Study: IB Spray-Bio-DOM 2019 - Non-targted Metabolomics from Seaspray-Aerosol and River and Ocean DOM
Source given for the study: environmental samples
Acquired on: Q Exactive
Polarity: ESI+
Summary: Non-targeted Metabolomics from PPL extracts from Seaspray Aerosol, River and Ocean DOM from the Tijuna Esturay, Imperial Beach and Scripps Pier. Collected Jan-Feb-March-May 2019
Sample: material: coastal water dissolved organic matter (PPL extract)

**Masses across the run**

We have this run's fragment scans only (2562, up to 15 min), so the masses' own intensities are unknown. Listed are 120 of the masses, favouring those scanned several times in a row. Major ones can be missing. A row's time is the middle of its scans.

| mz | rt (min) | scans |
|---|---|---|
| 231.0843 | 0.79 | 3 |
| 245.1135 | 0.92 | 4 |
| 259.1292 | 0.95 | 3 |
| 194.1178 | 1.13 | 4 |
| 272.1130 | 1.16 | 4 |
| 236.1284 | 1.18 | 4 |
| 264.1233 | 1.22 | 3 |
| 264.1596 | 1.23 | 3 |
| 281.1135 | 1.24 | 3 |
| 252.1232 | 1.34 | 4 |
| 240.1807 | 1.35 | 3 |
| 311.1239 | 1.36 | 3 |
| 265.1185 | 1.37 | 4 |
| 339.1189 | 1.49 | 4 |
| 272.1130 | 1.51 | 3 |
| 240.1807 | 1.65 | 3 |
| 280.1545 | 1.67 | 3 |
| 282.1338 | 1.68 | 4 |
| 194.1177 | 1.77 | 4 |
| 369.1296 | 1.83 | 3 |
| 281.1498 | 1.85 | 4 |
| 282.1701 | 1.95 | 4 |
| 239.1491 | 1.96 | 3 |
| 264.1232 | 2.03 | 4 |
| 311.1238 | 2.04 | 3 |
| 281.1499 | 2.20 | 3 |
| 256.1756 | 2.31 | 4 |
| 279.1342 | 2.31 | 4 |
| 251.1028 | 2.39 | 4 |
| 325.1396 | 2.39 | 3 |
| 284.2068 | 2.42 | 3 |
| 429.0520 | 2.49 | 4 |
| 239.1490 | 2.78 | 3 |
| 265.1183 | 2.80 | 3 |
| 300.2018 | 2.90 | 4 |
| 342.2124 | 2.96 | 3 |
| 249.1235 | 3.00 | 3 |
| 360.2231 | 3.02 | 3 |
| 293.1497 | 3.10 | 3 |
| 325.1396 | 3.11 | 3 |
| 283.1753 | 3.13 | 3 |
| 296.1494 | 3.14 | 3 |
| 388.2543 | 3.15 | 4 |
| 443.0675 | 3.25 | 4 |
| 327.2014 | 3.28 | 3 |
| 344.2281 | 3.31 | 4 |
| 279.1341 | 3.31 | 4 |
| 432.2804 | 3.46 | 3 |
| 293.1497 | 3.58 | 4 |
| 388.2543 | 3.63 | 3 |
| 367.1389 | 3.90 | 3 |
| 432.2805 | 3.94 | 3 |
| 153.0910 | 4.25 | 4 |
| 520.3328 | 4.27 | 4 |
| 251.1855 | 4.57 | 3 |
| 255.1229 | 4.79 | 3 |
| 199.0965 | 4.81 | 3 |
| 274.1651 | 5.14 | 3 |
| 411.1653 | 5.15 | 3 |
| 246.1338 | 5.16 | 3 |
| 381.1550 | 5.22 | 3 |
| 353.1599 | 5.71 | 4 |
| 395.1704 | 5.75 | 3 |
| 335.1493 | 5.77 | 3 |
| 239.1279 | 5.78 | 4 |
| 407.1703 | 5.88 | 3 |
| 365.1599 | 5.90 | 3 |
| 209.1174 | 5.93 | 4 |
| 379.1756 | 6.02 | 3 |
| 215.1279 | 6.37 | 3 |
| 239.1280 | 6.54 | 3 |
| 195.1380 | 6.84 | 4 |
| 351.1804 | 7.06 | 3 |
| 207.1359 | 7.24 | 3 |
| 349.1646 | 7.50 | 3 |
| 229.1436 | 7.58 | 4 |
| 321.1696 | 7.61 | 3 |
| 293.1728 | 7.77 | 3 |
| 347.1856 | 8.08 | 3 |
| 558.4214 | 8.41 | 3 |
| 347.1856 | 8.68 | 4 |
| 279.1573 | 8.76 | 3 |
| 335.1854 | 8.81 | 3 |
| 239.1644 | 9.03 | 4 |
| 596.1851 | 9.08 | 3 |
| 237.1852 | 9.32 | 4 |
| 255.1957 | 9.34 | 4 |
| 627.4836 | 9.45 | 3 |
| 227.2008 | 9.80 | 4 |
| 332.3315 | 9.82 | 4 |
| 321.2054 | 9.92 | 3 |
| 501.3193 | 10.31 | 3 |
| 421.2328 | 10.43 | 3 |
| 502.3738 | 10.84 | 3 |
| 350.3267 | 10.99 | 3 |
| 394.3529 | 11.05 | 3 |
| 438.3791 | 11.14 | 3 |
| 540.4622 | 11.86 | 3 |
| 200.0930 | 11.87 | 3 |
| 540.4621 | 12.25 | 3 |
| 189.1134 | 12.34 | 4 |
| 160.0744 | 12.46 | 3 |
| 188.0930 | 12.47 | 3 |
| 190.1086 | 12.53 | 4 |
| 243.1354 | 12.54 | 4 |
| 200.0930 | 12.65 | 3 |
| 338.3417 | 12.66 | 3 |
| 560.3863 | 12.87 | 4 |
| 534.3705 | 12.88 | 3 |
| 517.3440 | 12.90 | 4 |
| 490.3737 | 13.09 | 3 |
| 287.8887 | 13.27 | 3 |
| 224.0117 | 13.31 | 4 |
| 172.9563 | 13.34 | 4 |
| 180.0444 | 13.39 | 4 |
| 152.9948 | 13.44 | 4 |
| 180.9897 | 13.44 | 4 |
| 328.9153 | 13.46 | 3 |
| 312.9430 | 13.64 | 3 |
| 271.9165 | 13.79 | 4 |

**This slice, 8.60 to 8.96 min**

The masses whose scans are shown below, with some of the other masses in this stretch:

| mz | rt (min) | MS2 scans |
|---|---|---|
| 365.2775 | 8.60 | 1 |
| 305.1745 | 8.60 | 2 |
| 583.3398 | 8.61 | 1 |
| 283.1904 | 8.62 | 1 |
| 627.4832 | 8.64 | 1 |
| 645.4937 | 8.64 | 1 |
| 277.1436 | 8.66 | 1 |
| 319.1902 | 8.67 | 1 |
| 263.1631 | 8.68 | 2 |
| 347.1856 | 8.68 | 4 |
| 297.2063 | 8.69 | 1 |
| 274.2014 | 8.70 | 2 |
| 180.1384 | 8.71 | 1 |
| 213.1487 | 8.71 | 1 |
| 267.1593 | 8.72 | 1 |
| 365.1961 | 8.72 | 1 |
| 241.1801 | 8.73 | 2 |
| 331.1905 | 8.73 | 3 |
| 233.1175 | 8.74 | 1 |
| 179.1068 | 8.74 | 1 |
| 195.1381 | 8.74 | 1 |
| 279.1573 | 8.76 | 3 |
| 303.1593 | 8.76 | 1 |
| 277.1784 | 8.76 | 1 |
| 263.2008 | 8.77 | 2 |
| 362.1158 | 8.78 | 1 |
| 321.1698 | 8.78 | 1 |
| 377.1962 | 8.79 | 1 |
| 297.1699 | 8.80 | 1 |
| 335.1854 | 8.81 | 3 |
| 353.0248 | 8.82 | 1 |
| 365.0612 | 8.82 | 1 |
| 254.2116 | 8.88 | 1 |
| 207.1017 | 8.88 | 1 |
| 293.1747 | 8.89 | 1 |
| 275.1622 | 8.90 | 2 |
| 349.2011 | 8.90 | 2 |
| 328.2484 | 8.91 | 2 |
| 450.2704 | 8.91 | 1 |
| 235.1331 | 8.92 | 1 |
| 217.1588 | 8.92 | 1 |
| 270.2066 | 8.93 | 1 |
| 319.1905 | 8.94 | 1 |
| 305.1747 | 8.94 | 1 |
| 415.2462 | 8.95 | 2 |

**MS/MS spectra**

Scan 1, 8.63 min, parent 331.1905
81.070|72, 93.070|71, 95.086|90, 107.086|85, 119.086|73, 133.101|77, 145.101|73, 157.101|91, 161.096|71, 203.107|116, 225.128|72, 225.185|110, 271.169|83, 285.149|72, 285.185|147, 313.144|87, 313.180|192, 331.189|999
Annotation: Ion formula C20H27O4+; adduct and structure open. Estimated probability 0.98.
Assigned peaks:
331.189: C20H27O4+ (precursor)
313.180: C20H25O3+
285.185: C19H25O2+
285.149: C18H21O3+
271.169: C18H23O2+
225.128: C16H17O+
203.107: C13H15O2+
161.096: C11H13O+
157.101: C12H13+
145.101: C11H13+
133.101: C10H13+
119.086: C9H11+
107.086: C8H11+
95.086: C7H11+
93.070: C7H9+
81.070: C6H9+

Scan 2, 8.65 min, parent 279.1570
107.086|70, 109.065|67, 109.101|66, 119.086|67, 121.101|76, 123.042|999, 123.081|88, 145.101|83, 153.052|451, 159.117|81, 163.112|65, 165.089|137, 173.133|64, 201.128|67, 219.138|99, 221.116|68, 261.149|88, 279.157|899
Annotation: Ion formula C14H24NaO4+; adduct and structure open. This ion alone may not settle the call. Estimated probability 0.94.
Assigned peaks:
279.157: C14H24NaO4+ (precursor)
221.116: C11H18NaO3+
219.138: C14H19O2+
201.128: C14H17O+
173.133: C13H17+
165.089: C8H14NaO2+
163.112: C11H15O+
159.117: C12H15+
153.052: C6H10NaO3+
145.101: C11H13+
123.081: C8H11O+
123.042: C5H8NaO2+
121.101: C9H13+
119.086: C9H11+
109.101: C8H13+
109.065: C7H9O+
107.086: C8H11+

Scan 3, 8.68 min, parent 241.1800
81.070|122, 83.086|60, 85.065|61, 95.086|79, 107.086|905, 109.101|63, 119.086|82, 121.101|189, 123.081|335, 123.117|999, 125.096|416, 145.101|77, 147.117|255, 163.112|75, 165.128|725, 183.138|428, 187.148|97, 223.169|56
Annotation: Ion formula C14H25O3+; adduct and structure open. Estimated probability 1.00.
Assigned peaks:
223.169: C14H23O2+
187.148: C14H19+
183.138: C11H19O2+
165.128: C11H17O+
163.112: C11H15O+
147.117: C11H15+
145.101: C11H13+
125.096: C8H13O+
123.117: C9H15+
123.081: C8H11O+
121.101: C9H13+
119.086: C9H11+
109.101: C8H13+
107.086: C8H11+
95.086: C7H11+
85.065: C5H9O+
83.086: C6H11+
81.070: C6H9+

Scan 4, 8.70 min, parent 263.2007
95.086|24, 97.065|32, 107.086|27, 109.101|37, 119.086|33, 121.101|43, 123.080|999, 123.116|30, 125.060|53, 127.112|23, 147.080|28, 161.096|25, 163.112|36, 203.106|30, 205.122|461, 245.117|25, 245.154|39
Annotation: Ion formula C17H27O2+; adduct and structure open. Estimated probability 0.94.
Assigned peaks:
205.122: C13H17O2+
125.060: C7H9O2+
123.080: C8H11O+
121.101: C9H13+

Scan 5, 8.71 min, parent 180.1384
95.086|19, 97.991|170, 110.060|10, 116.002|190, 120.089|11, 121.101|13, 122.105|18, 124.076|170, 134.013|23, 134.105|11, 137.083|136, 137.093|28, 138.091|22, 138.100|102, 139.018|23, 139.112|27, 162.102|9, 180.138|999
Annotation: Ion formula C11H18NO+; adduct and structure open.

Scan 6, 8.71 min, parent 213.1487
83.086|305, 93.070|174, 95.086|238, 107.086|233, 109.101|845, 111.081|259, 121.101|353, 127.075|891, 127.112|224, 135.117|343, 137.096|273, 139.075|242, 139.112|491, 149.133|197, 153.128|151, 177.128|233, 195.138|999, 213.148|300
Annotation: Ion C12H21O3+, likely [M+H]+ of C12H20O3; structure open. Estimated probability 0.95.
Assigned peaks:
213.148: C12H21O3+ (precursor)
195.138: C12H19O2+
177.128: C12H17O+
153.128: C10H17O+
149.133: C11H17+
139.112: C9H15O+
139.075: C8H11O2+
137.096: C9H13O+
135.117: C10H15+
127.112: C8H15O+
127.075: C7H11O2+
121.101: C9H13+
111.081: C7H11O+
109.101: C8H13+
107.086: C8H11+
95.086: C7H11+
93.070: C7H9+
83.086: C6H11+

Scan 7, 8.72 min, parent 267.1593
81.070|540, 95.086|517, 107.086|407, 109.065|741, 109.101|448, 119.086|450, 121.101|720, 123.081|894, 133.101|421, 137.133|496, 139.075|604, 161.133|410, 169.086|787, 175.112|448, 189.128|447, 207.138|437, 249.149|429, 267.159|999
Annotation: Ion formula C15H23O4+; adduct and structure open. Estimated probability 1.00.
Possible structures (probability):
0.29 Dihydroartemisinin, CC1CCC2C(C)C(O)OC3OC4(C)CCC1C32OO4 as [M+H-H2O]+
0.05 COC1=C(C)C(=O)OC1CC(C)=CCCC(C)C=O as [M+H]+
0.05 Deoxyartemisinin, CC1CCC2C(C)C(=O)OC3OC4(C)CCC1C32O4 as [M+H]+
0.61 none of these
Assigned peaks:
267.159: C15H23O4+ (precursor)
249.149: C15H21O3+
207.138: C13H19O2+
189.128: C13H17O+
175.112: C12H15O+
169.086: C9H13O3+
161.133: C12H17+
139.075: C8H11O2+
137.133: C10H17+
133.101: C10H13+
123.081: C8H11O+
121.101: C9H13+
119.086: C9H11+
109.101: C8H13+
109.065: C7H9O+
107.086: C8H11+
95.086: C7H11+
81.070: C6H9+

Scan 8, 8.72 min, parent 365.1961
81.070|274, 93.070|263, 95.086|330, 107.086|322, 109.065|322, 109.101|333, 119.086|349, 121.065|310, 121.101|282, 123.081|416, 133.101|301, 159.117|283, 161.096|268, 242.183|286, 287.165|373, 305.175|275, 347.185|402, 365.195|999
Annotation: Ion formula C20H29O6+; adduct and structure open. Estimated probability 0.99.
Assigned peaks:
365.195: C20H29O6+ (precursor)
347.185: C20H27O5+
305.175: C18H25O4+
287.165: C18H23O3+
161.096: C11H13O+
159.117: C12H15+
133.101: C10H13+
123.081: C8H11O+
121.101: C9H13+
121.065: C8H9O+
119.086: C9H11+
109.101: C8H13+
109.065: C7H9O+
107.086: C8H11+
95.086: C7H11+
93.070: C7H9+
81.070: C6H9+

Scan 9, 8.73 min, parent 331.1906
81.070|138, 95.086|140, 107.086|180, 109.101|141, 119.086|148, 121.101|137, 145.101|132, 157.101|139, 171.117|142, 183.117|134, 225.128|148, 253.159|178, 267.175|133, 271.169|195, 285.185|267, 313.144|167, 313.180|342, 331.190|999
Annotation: Ion formula C20H27O4+; adduct and structure open. Estimated probability 1.00.
Assigned peaks:
331.190: C20H27O4+ (precursor)
313.180: C20H25O3+
285.185: C19H25O2+
271.169: C18H23O2+
267.175: C19H23O+
253.159: C18H21O+
225.128: C16H17O+
183.117: C14H15+
171.117: C13H15+
157.101: C12H13+
145.101: C11H13+
121.101: C9H13+
119.086: C9H11+
109.101: C8H13+
107.086: C8H11+
95.086: C7H11+
81.070: C6H9+

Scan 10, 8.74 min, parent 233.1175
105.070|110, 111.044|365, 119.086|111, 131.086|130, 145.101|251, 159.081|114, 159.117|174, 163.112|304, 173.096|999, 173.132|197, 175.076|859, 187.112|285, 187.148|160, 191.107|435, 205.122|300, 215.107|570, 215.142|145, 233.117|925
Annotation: Ion formula C14H17O3+; adduct and structure open. Estimated probability 1.00.
Assigned peaks:
233.117: C14H17O3+ (precursor)
215.107: C14H15O2+
205.122: C13H17O2+
191.107: C12H15O2+
187.112: C13H15O+
175.076: C11H11O2+
173.096: C12H13O+
163.112: C11H15O+
159.117: C12H15+
159.081: C11H11O+
145.101: C11H13+
131.086: C10H11+
119.086: C9H11+
111.044: C6H7O2+
105.070: C8H9+

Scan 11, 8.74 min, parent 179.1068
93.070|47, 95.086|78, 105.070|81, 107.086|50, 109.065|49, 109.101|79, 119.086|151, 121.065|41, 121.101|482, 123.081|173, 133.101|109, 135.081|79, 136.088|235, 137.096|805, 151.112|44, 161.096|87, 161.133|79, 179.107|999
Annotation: Ion formula C11H15O2+; adduct and structure open. Estimated probability 1.00.
Assigned peaks:
179.107: C11H15O2+ (precursor)
161.096: C11H13O+
151.112: C10H15O+
137.096: C9H13O+
136.088: C9H12O+•
135.081: C9H11O+
133.101: C10H13+
123.081: C8H11O+
121.101: C9H13+
121.065: C8H9O+
119.086: C9H11+
109.101: C8H13+
109.065: C7H9O+
107.086: C8H11+
105.070: C8H9+
95.086: C7H11+
93.070: C7H9+

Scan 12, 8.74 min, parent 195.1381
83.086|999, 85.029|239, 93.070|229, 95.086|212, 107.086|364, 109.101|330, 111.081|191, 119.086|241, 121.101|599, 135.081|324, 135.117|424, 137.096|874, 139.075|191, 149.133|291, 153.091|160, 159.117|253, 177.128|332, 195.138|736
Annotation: Comes out with scan 6, and together they fit one molecule, C12H20O3, as [M+H]+ there and [M+H-H2O]+ here. That would make the ion C12H19O2+.
Assigned peaks:
195.138: C12H19O2+ (precursor)
177.128: C12H17O+
159.117: C12H15+
153.091: C9H13O2+
149.133: C11H17+
139.075: C8H11O2+
137.096: C9H13O+
135.117: C10H15+
135.081: C9H11O+
121.101: C9H13+
119.086: C9H11+
111.081: C7H11O+
109.101: C8H13+
107.086: C8H11+
95.086: C7H11+
93.070: C7H9+
85.029: C4H5O2+
83.086: C6H11+

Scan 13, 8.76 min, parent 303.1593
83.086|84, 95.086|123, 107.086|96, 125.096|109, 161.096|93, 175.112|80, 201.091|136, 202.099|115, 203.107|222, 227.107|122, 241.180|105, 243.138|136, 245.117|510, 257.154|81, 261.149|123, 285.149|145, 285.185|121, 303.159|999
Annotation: Ion formula C18H23O4+; adduct and structure open. Estimated probability 1.00.
Assigned peaks:
303.159: C18H23O4+ (precursor)
285.149: C18H21O3+
261.149: C16H21O3+
257.154: C17H21O2+
245.117: C15H17O3+
243.138: C16H19O2+
227.107: C15H15O2+
203.107: C13H15O2+
202.099: C13H14O2+•
201.091: C13H13O2+
175.112: C12H15O+
161.096: C11H13O+
125.096: C8H13O+
107.086: C8H11+
95.086: C7H11+
83.086: C6H11+

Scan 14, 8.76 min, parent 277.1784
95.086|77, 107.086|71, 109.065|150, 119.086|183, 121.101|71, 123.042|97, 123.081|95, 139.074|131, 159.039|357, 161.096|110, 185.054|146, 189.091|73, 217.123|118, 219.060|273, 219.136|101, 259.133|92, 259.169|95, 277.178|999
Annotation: Small ions: 123.081 C8H11O+, 121.101 C9H13+, 119.086 C9H11+, 109.065 C7H9O+, 107.086 C8H11+, 95.086 C7H11+.

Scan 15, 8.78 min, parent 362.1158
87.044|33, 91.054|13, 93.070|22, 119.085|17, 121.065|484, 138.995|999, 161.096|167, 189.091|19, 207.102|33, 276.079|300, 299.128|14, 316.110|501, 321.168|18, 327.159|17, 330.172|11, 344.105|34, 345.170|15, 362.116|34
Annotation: C19H20ClNO4, seen as [M+H]+. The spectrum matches bezafibrate, CC(C)(Oc1ccc(CCNC(=O)c2ccc(Cl)cc2)cc1)C(=O)O (MSI level 2).
Assigned peaks:
362.116: C19H21ClNO4+ (precursor)
344.105: C19H19ClNO3+
316.110: C18H19ClNO2+
276.079: C15H15ClNO2+
207.102: C12H15O3+
161.096: C11H13O+
138.995: C7H4ClO+
121.065: C8H9O+
87.044: C4H7O2+

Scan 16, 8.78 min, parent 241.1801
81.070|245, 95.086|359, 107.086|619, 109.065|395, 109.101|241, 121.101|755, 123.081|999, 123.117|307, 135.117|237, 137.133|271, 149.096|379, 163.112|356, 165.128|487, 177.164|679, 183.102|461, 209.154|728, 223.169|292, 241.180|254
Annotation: Ion formula C14H25O3+; adduct and structure open. Estimated probability 0.98.
Assigned peaks:
241.180: C14H25O3+ (precursor)
223.169: C14H23O2+
209.154: C13H21O2+
183.102: C10H15O3+
177.164: C13H21+
165.128: C11H17O+
163.112: C11H15O+
137.133: C10H17+
135.117: C10H15+
123.117: C9H15+
123.081: C8H11O+
121.101: C9H13+
109.101: C8H13+
109.065: C7H9O+
107.086: C8H11+
95.086: C7H11+
81.070: C6H9+

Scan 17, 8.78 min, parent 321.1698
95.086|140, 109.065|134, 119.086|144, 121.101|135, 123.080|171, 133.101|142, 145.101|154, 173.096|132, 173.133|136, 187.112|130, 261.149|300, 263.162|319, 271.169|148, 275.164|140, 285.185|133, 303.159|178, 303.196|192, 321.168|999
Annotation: Ion C18H25O5+, likely [M+H]+ of C18H24O5; structure open. Estimated probability 0.84.
Assigned peaks:
321.168: C18H25O5+ (precursor)
303.159: C18H23O4+
275.164: C17H23O3+
261.149: C16H21O3+
187.112: C13H15O+
173.133: C13H17+
173.096: C12H13O+
145.101: C11H13+
133.101: C10H13+
123.080: C8H11O+
121.101: C9H13+
119.086: C9H11+
109.065: C7H9O+
95.086: C7H11+

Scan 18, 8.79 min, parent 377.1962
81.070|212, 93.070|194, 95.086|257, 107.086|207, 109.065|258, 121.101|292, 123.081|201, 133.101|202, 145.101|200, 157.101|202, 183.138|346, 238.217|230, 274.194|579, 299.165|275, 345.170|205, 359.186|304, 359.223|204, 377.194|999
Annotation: Ion formula C21H29O6+; adduct and structure open. Estimated probability 1.00.
Assigned peaks:
377.194: C21H29O6+ (precursor)
359.186: C21H27O5+
345.170: C20H25O5+
299.165: C19H23O3+
274.194: C18H26O2+•
183.138: C11H19O2+
157.101: C12H13+
145.101: C11H13+
133.101: C10H13+
123.081: C8H11O+
121.101: C9H13+
109.065: C7H9O+
107.086: C8H11+
95.086: C7H11+
93.070: C7H9+
81.070: C6H9+

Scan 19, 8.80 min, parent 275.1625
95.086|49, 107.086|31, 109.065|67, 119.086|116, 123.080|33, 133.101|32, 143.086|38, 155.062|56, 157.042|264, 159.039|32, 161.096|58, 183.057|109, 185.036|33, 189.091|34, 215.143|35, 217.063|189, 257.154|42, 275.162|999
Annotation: Ion formula C15H24NaO3+; adduct and structure open. This ion alone may not settle the call.

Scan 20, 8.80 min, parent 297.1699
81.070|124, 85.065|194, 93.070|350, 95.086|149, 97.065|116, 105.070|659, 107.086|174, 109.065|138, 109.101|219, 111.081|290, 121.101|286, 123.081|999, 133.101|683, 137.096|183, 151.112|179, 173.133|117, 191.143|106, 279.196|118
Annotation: Ion formula C16H25O5+; adduct and structure open. Estimated probability 1.00.
Assigned peaks:
191.143: C13H19O+
173.133: C13H17+
151.112: C10H15O+
137.096: C9H13O+
133.101: C10H13+
123.081: C8H11O+
121.101: C9H13+
111.081: C7H11O+
109.101: C8H13+
109.065: C7H9O+
107.086: C8H11+
105.070: C8H9+
97.065: C6H9O+
95.086: C7H11+
93.070: C7H9+
85.065: C5H9O+
81.070: C6H9+

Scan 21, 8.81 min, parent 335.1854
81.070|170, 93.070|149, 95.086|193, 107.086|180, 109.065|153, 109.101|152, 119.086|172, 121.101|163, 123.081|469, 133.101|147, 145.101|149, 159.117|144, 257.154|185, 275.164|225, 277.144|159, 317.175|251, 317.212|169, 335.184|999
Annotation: Ion formula C19H27O5+; adduct and structure open. Estimated probability 1.00.
Assigned peaks:
335.184: C19H27O5+ (precursor)
317.175: C19H25O4+
277.144: C16H21O4+
275.164: C17H23O3+
257.154: C17H21O2+
159.117: C12H15+
145.101: C11H13+
133.101: C10H13+
123.081: C8H11O+
121.101: C9H13+
119.086: C9H11+
109.101: C8H13+
109.065: C7H9O+
107.086: C8H11+
95.086: C7H11+
93.070: C7H9+
81.070: C6H9+

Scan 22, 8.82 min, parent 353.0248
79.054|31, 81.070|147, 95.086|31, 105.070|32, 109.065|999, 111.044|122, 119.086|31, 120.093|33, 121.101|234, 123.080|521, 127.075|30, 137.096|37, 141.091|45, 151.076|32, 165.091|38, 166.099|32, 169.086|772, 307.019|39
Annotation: Small ions: 123.080 C8H11O+, 121.101 C9H13+, 111.044 C6H7O2+, 109.065 C7H9O+, 81.070 C6H9+. Tentative formulas, best first: C13H14BrN4O3+ 0.41.

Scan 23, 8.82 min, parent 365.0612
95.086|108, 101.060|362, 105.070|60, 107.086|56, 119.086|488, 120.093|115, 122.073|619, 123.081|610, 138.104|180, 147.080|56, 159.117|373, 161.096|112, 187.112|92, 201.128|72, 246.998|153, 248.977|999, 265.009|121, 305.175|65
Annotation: Small ions: 159.117 C12H15+, 123.081 C8H11O+, 119.086 C9H11+, 107.086 C8H11+, 105.070 C8H9+, 101.060 C5H9O2+, 95.086 C7H11+.

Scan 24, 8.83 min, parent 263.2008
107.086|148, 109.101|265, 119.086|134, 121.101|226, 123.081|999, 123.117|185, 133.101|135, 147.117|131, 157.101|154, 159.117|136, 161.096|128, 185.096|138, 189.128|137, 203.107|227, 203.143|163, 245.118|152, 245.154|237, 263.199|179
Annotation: Ion formula C17H27O2+; adduct and structure open. Estimated probability 0.99.
Assigned peaks:
263.199: C17H27O2+ (precursor)
203.143: C14H19O+
189.128: C13H17O+
161.096: C11H13O+
159.117: C12H15+
147.117: C11H15+
133.101: C10H13+
123.117: C9H15+
123.081: C8H11O+
121.101: C9H13+
119.086: C9H11+
109.101: C8H13+
107.086: C8H11+

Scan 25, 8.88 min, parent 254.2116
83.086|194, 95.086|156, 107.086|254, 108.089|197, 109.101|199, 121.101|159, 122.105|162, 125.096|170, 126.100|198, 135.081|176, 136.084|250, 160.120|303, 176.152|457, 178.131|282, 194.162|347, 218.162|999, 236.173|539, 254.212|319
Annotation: Ion formula C15H28NO2+; adduct and structure open. A better scan would help confirm this. Much of the strong signal is not assigned to this ion.

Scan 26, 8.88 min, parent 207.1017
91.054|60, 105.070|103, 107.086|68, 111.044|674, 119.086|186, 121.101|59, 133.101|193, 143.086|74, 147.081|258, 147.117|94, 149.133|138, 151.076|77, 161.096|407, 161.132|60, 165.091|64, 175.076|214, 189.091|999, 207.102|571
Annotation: Ion formula C12H15O3+; adduct and structure open. Estimated probability 1.00.
Assigned peaks:
207.102: C12H15O3+ (precursor)
189.091: C12H13O2+
175.076: C11H11O2+
165.091: C10H13O2+
161.096: C11H13O+
151.076: C9H11O2+
147.081: C10H11O+
143.086: C11H11+
133.101: C10H13+
121.101: C9H13+
119.086: C9H11+
111.044: C6H7O2+
107.086: C8H11+
105.070: C8H9+
91.054: C7H7+

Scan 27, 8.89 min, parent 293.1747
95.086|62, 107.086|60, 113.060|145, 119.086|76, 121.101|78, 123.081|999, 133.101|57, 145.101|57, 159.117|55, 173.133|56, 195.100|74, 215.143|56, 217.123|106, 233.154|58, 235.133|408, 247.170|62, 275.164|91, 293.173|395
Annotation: Ion formula C17H25O4+; adduct and structure open. Estimated probability 1.00.
Assigned peaks:
293.173: C17H25O4+ (precursor)
275.164: C17H23O3+
247.170: C16H23O2+
235.133: C14H19O3+
233.154: C15H21O2+
217.123: C14H17O2+
215.143: C15H19O+
173.133: C13H17+
159.117: C12H15+
145.101: C11H13+
133.101: C10H13+
123.081: C8H11O+
121.101: C9H13+
119.086: C9H11+
113.060: C6H9O2+
107.086: C8H11+
95.086: C7H11+

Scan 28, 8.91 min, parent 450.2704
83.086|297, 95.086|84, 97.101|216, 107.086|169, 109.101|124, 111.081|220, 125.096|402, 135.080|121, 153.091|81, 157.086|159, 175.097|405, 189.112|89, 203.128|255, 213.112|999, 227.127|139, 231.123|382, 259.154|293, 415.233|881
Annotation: Ion C21H40NO9+, likely [M+NH4]+ of C21H36O9; structure open. Estimated probability 1.00.
Assigned peaks:
415.233: C21H35O8+
259.154: C13H23O5+
231.123: C11H19O5+
227.127: C12H19O4+
213.112: C11H17O4+
203.128: C10H19O4+
189.112: C9H17O4+
175.097: C8H15O4+
157.086: C8H13O3+
153.091: C9H13O2+
135.080: C9H11O+
125.096: C8H13O+
111.081: C7H11O+
109.101: C8H13+
107.086: C8H11+
97.101: C7H13+
95.086: C7H11+
83.086: C6H11+

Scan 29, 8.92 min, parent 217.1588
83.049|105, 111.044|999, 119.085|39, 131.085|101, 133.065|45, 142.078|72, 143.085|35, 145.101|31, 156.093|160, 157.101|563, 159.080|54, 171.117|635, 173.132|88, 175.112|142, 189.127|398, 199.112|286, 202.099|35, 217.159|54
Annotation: Ion formula C15H21O+; adduct and structure open. Estimated probability 0.99.
Assigned peaks:
217.159: C15H21O+ (precursor)
189.127: C13H17O+
175.112: C12H15O+
173.132: C13H17+
171.117: C13H15+
159.080: C11H11O+
157.101: C12H13+
156.093: C12H12+•
133.065: C9H9O+
131.085: C10H11+
83.049: C5H7O+

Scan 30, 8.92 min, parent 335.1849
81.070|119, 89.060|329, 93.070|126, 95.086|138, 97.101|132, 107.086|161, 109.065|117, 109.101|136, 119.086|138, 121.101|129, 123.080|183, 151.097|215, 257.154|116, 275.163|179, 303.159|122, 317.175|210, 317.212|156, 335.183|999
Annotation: Losses from the precursor: H2O to 317.175, CH4O to 303.159, C2H4O2 to 275.163. Tentative formulas, best first: C19H27O5+ 0.89. If C19H27O5+: assigned product ions: 317.175 C19H25O4+, 303.159 C18H23O4+, 257.154 C17H21O2+, 151.097 C6H15O4+, 123.080 C8H11O+, 121.101 C9H13+, 119.086 C9H11+, 109.101 C8H13+, 109.065 C7H9O+, 107.086 C8H11+, 97.101 C7H13+, 95.086 C7H11+, 93.070 C7H9+, 81.070 C6H9+. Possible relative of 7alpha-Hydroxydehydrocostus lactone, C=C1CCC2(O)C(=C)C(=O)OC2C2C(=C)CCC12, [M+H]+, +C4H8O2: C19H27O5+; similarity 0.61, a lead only.

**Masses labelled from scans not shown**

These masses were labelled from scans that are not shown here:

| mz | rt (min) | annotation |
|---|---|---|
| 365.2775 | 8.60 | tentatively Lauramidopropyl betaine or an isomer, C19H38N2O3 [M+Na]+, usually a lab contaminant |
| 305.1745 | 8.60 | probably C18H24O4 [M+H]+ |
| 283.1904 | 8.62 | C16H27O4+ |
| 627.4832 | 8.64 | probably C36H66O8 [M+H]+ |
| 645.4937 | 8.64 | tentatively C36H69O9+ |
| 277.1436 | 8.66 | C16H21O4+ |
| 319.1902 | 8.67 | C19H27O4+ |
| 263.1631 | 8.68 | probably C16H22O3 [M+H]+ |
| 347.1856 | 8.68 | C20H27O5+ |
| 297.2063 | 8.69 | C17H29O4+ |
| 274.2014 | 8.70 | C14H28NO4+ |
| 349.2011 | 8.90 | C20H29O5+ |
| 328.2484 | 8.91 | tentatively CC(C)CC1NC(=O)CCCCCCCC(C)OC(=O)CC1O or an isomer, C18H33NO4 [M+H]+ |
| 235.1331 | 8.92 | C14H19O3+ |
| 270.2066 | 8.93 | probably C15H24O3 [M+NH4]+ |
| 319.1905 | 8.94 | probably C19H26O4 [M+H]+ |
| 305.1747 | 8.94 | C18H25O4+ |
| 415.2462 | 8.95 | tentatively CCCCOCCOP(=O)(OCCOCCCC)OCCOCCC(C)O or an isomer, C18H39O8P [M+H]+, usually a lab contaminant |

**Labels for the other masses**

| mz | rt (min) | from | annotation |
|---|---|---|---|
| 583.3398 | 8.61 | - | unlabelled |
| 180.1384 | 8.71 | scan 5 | probably C11H18NO+ |
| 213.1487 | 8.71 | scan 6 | probably C12H20O3 [M+H]+ |
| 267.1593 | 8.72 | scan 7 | C15H23O4+ |
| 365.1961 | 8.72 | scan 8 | C20H29O6+ |
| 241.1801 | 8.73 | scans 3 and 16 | C14H25O3+ |
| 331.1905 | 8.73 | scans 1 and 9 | C20H27O4+ |
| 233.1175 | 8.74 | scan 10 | C14H17O3+ |
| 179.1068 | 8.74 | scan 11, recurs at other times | C11H15O2+ (perhaps background, or a peak's tail) |
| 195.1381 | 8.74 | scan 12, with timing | probably [M+H-H2O]+ of the molecule that gives 213.1487 (C12H20O3) |
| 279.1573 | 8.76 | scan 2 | probably C14H24NaO4+ |
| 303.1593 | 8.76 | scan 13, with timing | probably [M+H-H2O]+ of the molecule that gives 321.1698 (C18H24O5) |
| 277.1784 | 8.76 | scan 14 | unlabelled |
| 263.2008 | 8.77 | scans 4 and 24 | C17H27O2+ |
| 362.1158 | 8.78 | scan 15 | putatively bezafibrate, C19H20ClNO4 [M+H]+ |
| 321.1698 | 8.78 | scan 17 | probably C18H24O5 [M+H]+ |
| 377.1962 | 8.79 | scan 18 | C21H29O6+ |
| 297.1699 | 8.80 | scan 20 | C16H25O5+ |
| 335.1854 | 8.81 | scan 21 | C19H27O5+ |
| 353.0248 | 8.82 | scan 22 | unlabelled |
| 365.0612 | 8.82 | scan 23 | unlabelled |
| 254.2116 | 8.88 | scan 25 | probably C15H28NO2+ (the spectrum may be mixed) |
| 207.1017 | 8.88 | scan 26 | C12H15O3+ |
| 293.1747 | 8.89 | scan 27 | C17H25O4+ |
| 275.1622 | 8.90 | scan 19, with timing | probably [M+Na]+ of the molecule that gives 270.2066 (C15H24O3) |
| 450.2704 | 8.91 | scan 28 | probably C21H36O9 [M+NH4]+ |
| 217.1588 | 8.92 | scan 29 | C15H21O+ |

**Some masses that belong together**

- At 8.71 min, 2 masses probably come from one molecule, C12H20O3: 213.1487 [M+H]+ and 195.1381 [M+H-H2O]+.
- At 8.78 min, 2 masses probably come from one molecule, C18H24O5: 321.1698 [M+H]+ and 303.1593 [M+H-H2O]+.
- At 8.93 min, 2 masses probably come from one molecule, C15H24O3: 270.2066 [M+NH4]+ and 275.1622 [M+Na]+.